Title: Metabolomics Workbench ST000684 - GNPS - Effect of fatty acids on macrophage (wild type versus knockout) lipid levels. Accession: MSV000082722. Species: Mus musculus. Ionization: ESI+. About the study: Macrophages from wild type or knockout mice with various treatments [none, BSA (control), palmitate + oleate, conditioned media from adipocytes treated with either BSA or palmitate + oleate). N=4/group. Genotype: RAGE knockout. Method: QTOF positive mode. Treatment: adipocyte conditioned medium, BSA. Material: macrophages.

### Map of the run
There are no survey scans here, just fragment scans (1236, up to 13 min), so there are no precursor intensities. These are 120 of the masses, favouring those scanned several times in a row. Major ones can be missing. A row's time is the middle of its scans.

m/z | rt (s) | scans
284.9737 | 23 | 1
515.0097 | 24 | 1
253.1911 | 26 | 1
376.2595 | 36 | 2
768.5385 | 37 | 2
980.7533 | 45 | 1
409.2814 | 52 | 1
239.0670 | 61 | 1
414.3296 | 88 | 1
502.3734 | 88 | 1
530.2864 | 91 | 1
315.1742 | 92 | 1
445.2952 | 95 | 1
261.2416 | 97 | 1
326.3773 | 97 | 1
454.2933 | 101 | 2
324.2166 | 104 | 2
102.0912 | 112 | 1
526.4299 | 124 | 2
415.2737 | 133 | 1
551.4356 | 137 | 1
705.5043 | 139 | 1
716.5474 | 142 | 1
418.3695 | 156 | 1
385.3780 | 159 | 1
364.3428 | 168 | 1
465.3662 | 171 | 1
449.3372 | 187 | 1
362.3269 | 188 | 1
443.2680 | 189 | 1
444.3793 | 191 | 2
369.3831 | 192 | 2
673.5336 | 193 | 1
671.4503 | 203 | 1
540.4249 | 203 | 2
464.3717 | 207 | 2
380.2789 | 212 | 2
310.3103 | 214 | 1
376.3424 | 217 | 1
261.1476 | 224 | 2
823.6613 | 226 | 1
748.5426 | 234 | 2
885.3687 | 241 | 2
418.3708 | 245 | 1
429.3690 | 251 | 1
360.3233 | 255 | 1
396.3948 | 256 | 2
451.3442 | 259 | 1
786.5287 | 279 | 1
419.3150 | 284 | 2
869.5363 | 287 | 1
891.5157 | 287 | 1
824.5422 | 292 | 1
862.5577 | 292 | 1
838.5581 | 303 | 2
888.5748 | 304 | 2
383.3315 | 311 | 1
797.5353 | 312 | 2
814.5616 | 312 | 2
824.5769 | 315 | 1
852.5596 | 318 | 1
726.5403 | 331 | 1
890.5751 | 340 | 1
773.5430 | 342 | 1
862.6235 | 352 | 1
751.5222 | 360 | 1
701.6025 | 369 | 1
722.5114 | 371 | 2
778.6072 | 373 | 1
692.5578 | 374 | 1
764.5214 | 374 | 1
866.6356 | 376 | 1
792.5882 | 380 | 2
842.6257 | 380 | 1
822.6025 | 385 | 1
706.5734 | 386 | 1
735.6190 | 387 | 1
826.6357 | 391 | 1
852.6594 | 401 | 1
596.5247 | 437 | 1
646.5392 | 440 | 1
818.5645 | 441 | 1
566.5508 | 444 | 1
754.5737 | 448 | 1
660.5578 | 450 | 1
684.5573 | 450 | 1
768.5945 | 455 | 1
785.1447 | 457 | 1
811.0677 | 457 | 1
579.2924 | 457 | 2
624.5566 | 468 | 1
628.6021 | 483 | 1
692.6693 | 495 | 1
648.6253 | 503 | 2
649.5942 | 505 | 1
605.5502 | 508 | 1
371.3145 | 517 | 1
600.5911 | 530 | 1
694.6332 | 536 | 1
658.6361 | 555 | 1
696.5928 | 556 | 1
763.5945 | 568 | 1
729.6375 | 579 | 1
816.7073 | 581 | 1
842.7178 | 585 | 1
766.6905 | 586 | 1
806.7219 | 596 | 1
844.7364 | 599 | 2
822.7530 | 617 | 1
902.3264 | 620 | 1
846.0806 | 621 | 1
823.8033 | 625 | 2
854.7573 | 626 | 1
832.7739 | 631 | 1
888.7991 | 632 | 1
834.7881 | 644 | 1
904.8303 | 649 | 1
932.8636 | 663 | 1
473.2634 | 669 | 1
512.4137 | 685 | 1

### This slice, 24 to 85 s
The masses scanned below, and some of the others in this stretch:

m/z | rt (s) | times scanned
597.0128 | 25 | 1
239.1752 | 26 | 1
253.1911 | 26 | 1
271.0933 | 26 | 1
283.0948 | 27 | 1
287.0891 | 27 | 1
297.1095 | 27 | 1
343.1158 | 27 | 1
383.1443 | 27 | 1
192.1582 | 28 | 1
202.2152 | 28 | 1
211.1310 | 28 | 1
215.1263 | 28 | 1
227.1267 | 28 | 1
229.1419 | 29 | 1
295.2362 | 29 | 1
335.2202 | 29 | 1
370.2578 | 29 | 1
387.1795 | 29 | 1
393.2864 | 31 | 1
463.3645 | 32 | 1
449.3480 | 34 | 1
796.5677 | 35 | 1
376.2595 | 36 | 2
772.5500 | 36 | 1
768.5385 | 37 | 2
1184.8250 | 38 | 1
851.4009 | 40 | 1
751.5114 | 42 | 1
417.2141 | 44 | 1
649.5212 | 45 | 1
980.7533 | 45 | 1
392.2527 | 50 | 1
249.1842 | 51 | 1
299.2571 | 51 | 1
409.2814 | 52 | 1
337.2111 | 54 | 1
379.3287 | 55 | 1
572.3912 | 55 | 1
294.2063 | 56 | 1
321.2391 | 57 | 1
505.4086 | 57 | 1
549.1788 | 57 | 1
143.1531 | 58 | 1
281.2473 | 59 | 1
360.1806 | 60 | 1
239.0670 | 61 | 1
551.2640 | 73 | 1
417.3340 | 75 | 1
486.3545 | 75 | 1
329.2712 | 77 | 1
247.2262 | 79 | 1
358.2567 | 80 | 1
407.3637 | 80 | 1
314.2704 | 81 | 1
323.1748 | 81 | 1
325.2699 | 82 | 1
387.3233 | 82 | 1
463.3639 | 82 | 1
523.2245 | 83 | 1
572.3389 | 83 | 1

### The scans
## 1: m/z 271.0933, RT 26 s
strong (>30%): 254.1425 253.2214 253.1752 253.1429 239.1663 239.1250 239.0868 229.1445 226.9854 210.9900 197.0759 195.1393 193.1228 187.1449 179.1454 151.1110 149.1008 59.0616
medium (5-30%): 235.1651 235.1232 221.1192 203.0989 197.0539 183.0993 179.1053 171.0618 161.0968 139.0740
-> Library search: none. No formula scored well.

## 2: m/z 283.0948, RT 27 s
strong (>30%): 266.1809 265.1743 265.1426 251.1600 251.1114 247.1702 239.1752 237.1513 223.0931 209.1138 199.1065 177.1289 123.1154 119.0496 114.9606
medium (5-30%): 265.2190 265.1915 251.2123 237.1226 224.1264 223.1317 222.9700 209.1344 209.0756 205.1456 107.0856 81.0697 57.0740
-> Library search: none. No formula scored well. Small ions: 107.0856 C8H11+, 81.0697 C6H9+.

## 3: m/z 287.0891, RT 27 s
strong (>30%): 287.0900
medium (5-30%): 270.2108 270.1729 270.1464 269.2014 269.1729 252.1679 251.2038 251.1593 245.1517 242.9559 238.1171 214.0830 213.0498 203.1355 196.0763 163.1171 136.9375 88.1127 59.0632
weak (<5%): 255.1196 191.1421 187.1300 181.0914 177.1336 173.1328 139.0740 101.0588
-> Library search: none. No formula scored well. Small ions: 88.1127 C5H14N+.

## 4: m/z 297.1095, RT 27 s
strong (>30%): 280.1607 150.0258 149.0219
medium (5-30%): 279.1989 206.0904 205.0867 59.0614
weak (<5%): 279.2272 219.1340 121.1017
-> Ion formula probably C18H17O4+.

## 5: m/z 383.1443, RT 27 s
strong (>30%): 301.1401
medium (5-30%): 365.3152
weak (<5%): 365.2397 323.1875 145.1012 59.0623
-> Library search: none. Formula candidates: C17H23N2O8+ 0.11.

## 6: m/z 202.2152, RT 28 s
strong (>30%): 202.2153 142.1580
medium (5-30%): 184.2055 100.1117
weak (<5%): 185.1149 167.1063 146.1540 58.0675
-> Ion C12H28NO+, likely [M+H]+ of C12H27NO; structure open. Estimated probability 0.96.
Peak assignments:
100.1117 C6H14N+
142.1580 C9H20N+ loss of C3H8O
184.2055 C12H26N+ loss of H2O
202.2153 precursor
Candidates for C12H27NO [M+H]+, with the chance of each:
4-(dibutylamino)butan-2-ol, CCCCN(CCCC)CCC(C)O (in silico) (16%)
not listed (84%)

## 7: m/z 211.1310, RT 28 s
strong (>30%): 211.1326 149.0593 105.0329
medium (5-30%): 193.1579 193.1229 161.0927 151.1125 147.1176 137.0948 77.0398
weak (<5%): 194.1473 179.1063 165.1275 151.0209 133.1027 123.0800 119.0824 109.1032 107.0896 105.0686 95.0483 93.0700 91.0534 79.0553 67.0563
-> Ion C12H19O3+, likely [M+H]+ of C12H18O3; structure open. Estimated probability 0.95.
Peak assignments:
105.0329 C7H5O+
123.0800 C8H11O+ loss of C4H8O2
137.0948 C9H13O+ loss of C3H6O2
149.0593 C9H9O2+
165.1275 C11H17O+ loss of CH2O2
179.1063 C11H15O2+ loss of CH4O
193.1229 C12H17O2+ loss of H2O
211.1326 precursor

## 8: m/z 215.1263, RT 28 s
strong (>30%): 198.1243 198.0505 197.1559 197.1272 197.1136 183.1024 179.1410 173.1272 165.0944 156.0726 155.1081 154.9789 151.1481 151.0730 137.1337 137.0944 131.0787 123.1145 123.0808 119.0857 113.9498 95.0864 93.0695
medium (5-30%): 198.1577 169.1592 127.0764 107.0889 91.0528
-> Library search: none. No formula scored well. Small ions: 123.0808 C8H11O+, 93.0695 C7H9+.

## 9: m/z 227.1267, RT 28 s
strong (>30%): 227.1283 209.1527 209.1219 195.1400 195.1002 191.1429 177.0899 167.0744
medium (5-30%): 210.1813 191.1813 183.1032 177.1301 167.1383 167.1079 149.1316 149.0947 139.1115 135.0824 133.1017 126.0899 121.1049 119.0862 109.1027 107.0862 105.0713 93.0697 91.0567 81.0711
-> Ion formula probably C12H19O4+.

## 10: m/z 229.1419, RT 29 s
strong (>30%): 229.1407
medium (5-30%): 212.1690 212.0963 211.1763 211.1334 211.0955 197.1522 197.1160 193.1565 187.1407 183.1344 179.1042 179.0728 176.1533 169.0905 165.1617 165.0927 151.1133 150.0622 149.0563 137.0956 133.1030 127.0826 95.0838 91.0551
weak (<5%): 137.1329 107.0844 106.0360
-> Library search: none. No formula scored well. Neutral losses: CH4O to 197.1160. Small ions: 137.1329 C10H17+.

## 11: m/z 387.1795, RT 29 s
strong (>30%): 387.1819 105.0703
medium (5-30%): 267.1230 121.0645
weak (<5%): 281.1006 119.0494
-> Ion C22H27O6+, likely [M+H]+ of C22H26O6; structure open. Estimated probability 0.90.
Peak assignments:
105.0703 C8H9+
121.0645 C8H9O+
267.1230 C14H19O5+
281.1006 C14H17O6+
387.1819 precursor
Candidates for C22H26O6 [M+H]+, with the chance of each:
Cc1ccc(C2OC3COC(c4ccc(C)cc4)OC3C(C(O)CO)O2)cc1 (51%)
Cc1ccc(C2OCC(C3OC(c4ccc(C)cc4)OC3C(O)CO)O2)cc1 (5%)
Cc1ccc(C2OCC(C(O)C(O)C3COC(c4ccc(C)cc4)O3)O2)cc1 (4%)
not listed (40%)

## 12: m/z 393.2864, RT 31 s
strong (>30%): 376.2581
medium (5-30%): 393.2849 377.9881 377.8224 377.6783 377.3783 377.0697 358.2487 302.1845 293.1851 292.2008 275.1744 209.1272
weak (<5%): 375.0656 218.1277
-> [M+NH4]+ of C21H33N3O3; best candidate, uncertain: CC(C)(C)C(=O)Nc1cc(NC(=O)C(C)(C)C)cc(NC(=O)C(C)(C)C)c1. Estimated probability 0.63. Likely class: Benzene and substituted derivatives.
Peak assignments:
209.1272 C11H17N2O2+
275.1744 C16H23N2O2+
292.2008 C16H26N3O2+
293.1851 C16H25N2O3+
358.2487 C21H32N3O2+ loss of H2O + NH3
376.2581 C21H34N3O3+ loss of NH3
393.2849 precursor
Candidates for C21H33N3O3 [M+NH4]+, with the chance of each:
CC(C)(C)C(=O)Nc1cc(NC(=O)C(C)(C)C)cc(NC(=O)C(C)(C)C)c1 (63%)
N-[3,5-bis(2-methylbutanoylamino)phenyl]-2-methylbutanamide, CCC(C)C(=O)Nc1cc(NC(=O)C(C)CC)cc(NC(=O)C(C)CC)c1 (5%)
not listed (32%)

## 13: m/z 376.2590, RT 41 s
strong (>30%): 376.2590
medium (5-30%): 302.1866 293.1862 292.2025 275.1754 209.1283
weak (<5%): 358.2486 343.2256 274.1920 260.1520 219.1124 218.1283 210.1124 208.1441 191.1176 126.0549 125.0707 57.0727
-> Elutes with scan 12, and the two masses fit one molecule, C21H33N3O3, as [M+NH4]+ there and [M+H]+ here. So this ion is probably C21H34N3O3+.
Peak assignments:
125.0707 C6H9N2O+
126.0549 C6H8NO2+
191.1176 C11H15N2O+
208.1441 C11H18N3O+
209.1283 C11H17N2O2+
210.1124 C11H16NO3+
218.1283 C12H16N3O+
219.1124 C12H15N2O2+
275.1754 C16H23N2O2+
293.1862 C16H25N2O3+ loss of C5H9N
302.1866 C17H24N3O2+ loss of C4H10O
358.2486 C21H32N3O2+ loss of H2O
376.2590 precursor

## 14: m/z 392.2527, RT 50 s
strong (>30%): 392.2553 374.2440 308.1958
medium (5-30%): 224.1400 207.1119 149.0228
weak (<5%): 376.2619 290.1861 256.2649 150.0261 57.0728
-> Ion C21H34N3O4+, likely [M+H]+ of C21H33N3O4; structure open. Estimated probability 0.96. Likely class: Benzene and substituted derivatives.
Peak assignments:
149.0228 C8H5O3+
207.1119 C11H15N2O2+
290.1861 C16H24N3O2+
308.1958 C16H26N3O3+ loss of C5H8O
374.2440 C21H32N3O3+ loss of H2O
392.2553 precursor
Candidates for C21H33N3O4 [M+H]+, with the chance of each:
CC(C)(C)C(=O)Nc1cc(NC(=O)C(C)(C)C)c(O)c(NC(=O)C(C)(C)C)c1 (in silico) (12%)
not listed (88%)

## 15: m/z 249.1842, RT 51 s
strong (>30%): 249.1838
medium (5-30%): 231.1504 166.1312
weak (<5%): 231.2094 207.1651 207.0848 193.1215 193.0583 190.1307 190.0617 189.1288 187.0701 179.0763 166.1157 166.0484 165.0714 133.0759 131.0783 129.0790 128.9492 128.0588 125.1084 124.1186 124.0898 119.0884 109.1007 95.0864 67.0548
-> Ion formula probably C16H25O2+.

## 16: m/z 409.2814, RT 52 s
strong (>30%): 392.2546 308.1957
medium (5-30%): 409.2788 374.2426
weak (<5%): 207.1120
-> Appears at about the same time as scan 14, and together they fit one molecule, C21H33N3O4, as [M+H]+ there and [M+NH4]+ here. That would make the ion C21H37N4O4+.
Peak assignments:
207.1120 C11H15N2O2+
308.1957 C16H26N3O3+
374.2426 C21H32N3O3+ loss of H2O + NH3
392.2546 C21H34N3O4+ loss of NH3
409.2788 precursor

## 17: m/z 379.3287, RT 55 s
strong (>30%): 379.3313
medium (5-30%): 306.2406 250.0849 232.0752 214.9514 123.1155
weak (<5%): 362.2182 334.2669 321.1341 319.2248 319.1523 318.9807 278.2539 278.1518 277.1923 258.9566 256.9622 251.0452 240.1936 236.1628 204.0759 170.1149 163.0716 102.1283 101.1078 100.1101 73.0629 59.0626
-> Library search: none. No formula scored well. Small ions: 102.1283 C6H16N+, 101.1078 C5H13N2+.

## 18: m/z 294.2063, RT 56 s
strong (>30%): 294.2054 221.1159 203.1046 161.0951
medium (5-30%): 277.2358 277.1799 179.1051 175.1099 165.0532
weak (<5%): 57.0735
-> Ion formula C17H28NO3+; adduct and structure open. Estimated probability 1.00. Likely class: Benzene and substituted derivatives.
Peak assignments:
161.0951 C11H13O+
165.0532 C9H9O3+
179.1051 C11H15O2+
221.1159 C13H17O3+ loss of C4H11N
277.1799 C17H25O3+ loss of NH3
294.2054 precursor

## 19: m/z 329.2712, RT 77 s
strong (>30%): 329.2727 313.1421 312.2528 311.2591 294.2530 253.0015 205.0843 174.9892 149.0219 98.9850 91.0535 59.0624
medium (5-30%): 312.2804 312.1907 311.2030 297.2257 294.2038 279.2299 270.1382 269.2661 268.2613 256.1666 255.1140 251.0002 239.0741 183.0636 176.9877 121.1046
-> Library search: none. No formula scored well. Neutral losses: H2O to 311.2591. Small ions: 91.0535 C7H7+.

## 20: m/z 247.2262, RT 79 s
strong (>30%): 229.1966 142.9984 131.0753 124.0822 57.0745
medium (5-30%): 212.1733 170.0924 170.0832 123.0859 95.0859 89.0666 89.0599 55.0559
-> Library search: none. No formula scored well. Small ions: 89.0599 C4H9O2+.

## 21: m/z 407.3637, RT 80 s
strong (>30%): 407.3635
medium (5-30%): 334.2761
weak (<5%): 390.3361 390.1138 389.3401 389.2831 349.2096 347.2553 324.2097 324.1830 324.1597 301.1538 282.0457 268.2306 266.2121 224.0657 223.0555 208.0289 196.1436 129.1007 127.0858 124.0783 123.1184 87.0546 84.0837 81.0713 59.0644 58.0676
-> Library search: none. No formula scored well. Neutral losses: NH3 to 390.3361. Small ions: 87.0546 C3H7N2O+.

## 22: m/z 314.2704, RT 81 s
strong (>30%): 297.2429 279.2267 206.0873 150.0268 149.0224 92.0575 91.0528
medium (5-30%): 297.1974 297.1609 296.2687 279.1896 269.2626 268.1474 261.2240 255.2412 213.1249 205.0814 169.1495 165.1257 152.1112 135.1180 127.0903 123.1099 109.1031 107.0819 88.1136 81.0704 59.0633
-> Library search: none. No formula scored well. Neutral losses: NH3 to 297.2429. Small ions: 81.0704 C6H9+.

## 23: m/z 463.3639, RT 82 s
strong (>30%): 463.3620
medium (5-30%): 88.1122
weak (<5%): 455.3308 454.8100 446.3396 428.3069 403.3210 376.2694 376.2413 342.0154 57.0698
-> Best formula C26H46N4O3 as [M+H]+; not identified further.
Peak assignments:
57.0698 C4H9+
88.1122 C5H14N+
376.2694 C22H36N2O3+•
446.3396 C26H44N3O3+ loss of NH3
463.3620 precursor

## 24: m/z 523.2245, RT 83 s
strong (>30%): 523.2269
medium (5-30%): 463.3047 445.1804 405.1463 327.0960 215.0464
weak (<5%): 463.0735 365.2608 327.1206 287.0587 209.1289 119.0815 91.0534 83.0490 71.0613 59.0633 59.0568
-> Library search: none. No formula scored well. Small ions: 91.0534 C7H7+, 71.0613 C3H7N2+.

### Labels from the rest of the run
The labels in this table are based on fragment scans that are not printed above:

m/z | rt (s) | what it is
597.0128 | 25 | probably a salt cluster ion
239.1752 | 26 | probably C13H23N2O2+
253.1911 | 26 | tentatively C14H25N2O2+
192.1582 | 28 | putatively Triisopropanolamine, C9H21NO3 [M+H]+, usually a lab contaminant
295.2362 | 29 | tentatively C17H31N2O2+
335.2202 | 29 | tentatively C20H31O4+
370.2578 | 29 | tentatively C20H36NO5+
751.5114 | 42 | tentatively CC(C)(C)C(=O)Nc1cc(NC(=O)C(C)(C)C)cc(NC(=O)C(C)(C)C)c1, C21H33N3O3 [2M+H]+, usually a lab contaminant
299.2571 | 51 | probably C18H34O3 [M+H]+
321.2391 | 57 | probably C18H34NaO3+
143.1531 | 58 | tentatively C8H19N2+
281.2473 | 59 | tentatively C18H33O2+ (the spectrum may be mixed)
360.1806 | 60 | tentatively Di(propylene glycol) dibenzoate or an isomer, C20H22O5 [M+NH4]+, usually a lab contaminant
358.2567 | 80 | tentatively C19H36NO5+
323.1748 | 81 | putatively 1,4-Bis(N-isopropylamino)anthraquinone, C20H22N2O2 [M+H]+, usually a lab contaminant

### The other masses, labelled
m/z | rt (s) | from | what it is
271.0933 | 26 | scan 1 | unknown
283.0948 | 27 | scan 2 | unknown
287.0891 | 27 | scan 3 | unknown
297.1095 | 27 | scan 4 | tentatively C18H17O4+
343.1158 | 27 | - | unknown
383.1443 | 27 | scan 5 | unknown
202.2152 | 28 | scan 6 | probably C12H27NO [M+H]+
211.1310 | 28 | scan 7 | probably C12H18O3 [M+H]+
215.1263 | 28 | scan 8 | unknown
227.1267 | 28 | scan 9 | tentatively C12H19O4+
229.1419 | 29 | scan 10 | unknown
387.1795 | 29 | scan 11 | probably C22H26O6 [M+H]+
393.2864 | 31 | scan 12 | tentatively CC(C)(C)C(=O)Nc1cc(NC(=O)C(C)(C)C)cc(NC(=O)C(C)(C)C)c1, C21H33N3O3 [M+NH4]+, usually a lab contaminant
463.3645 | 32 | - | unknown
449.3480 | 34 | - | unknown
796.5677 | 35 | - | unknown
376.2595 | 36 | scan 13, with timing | probably [M+H]+ of the molecule that gives 393.2864 (C21H33N3O3), usually a lab contaminant
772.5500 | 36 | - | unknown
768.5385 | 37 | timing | probably [2M+NH4]+ of the molecule that gives 751.5114 (C21H33N3O3), usually a lab contaminant
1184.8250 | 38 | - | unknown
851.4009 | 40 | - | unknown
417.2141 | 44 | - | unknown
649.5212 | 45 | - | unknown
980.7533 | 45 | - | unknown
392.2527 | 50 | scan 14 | probably C21H33N3O4 [M+H]+
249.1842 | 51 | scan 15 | tentatively C16H25O2+
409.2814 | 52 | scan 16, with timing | probably [M+NH4]+ of the molecule that gives 392.2527 (C21H33N3O4)
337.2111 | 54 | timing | probably [M+K]+ of the molecule that gives 299.2571 (C18H34O3)
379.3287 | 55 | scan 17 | unknown
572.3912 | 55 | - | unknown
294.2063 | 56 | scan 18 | C17H28NO3+
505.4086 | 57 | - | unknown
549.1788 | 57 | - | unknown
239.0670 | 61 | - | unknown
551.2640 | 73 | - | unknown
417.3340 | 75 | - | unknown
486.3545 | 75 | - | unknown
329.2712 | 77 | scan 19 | unknown
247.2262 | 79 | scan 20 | unknown
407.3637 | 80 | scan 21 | unknown
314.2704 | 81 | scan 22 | unknown
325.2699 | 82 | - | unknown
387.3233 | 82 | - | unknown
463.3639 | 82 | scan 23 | probably C26H46N4O3 [M+H]+
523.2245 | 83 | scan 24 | unknown
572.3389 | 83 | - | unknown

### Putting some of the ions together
- At 31 s, 2 masses probably come from one molecule, tentatively CC(C)(C)C(=O)Nc1cc(NC(=O)C(C)(C)C)cc(NC(=O)C(C)(C)C)c1 (C21H33N3O3), usually a lab contaminant: 393.2864 [M+NH4]+ and 376.2595 [M+H]+.
- At 42 s, 2 masses probably come from one molecule, tentatively CC(C)(C)C(=O)Nc1cc(NC(=O)C(C)(C)C)cc(NC(=O)C(C)(C)C)c1 (C21H33N3O3), usually a lab contaminant: 751.5114 [2M+H]+ and 768.5385 [2M+NH4]+.
- At 50 s, 2 masses probably come from one molecule, C21H33N3O4: 392.2527 [M+H]+ and 409.2814 [M+NH4]+.
- At 51 s, 2 masses probably come from one molecule, C18H34O3: 299.2571 [M+H]+ and 337.2111 [M+K]+.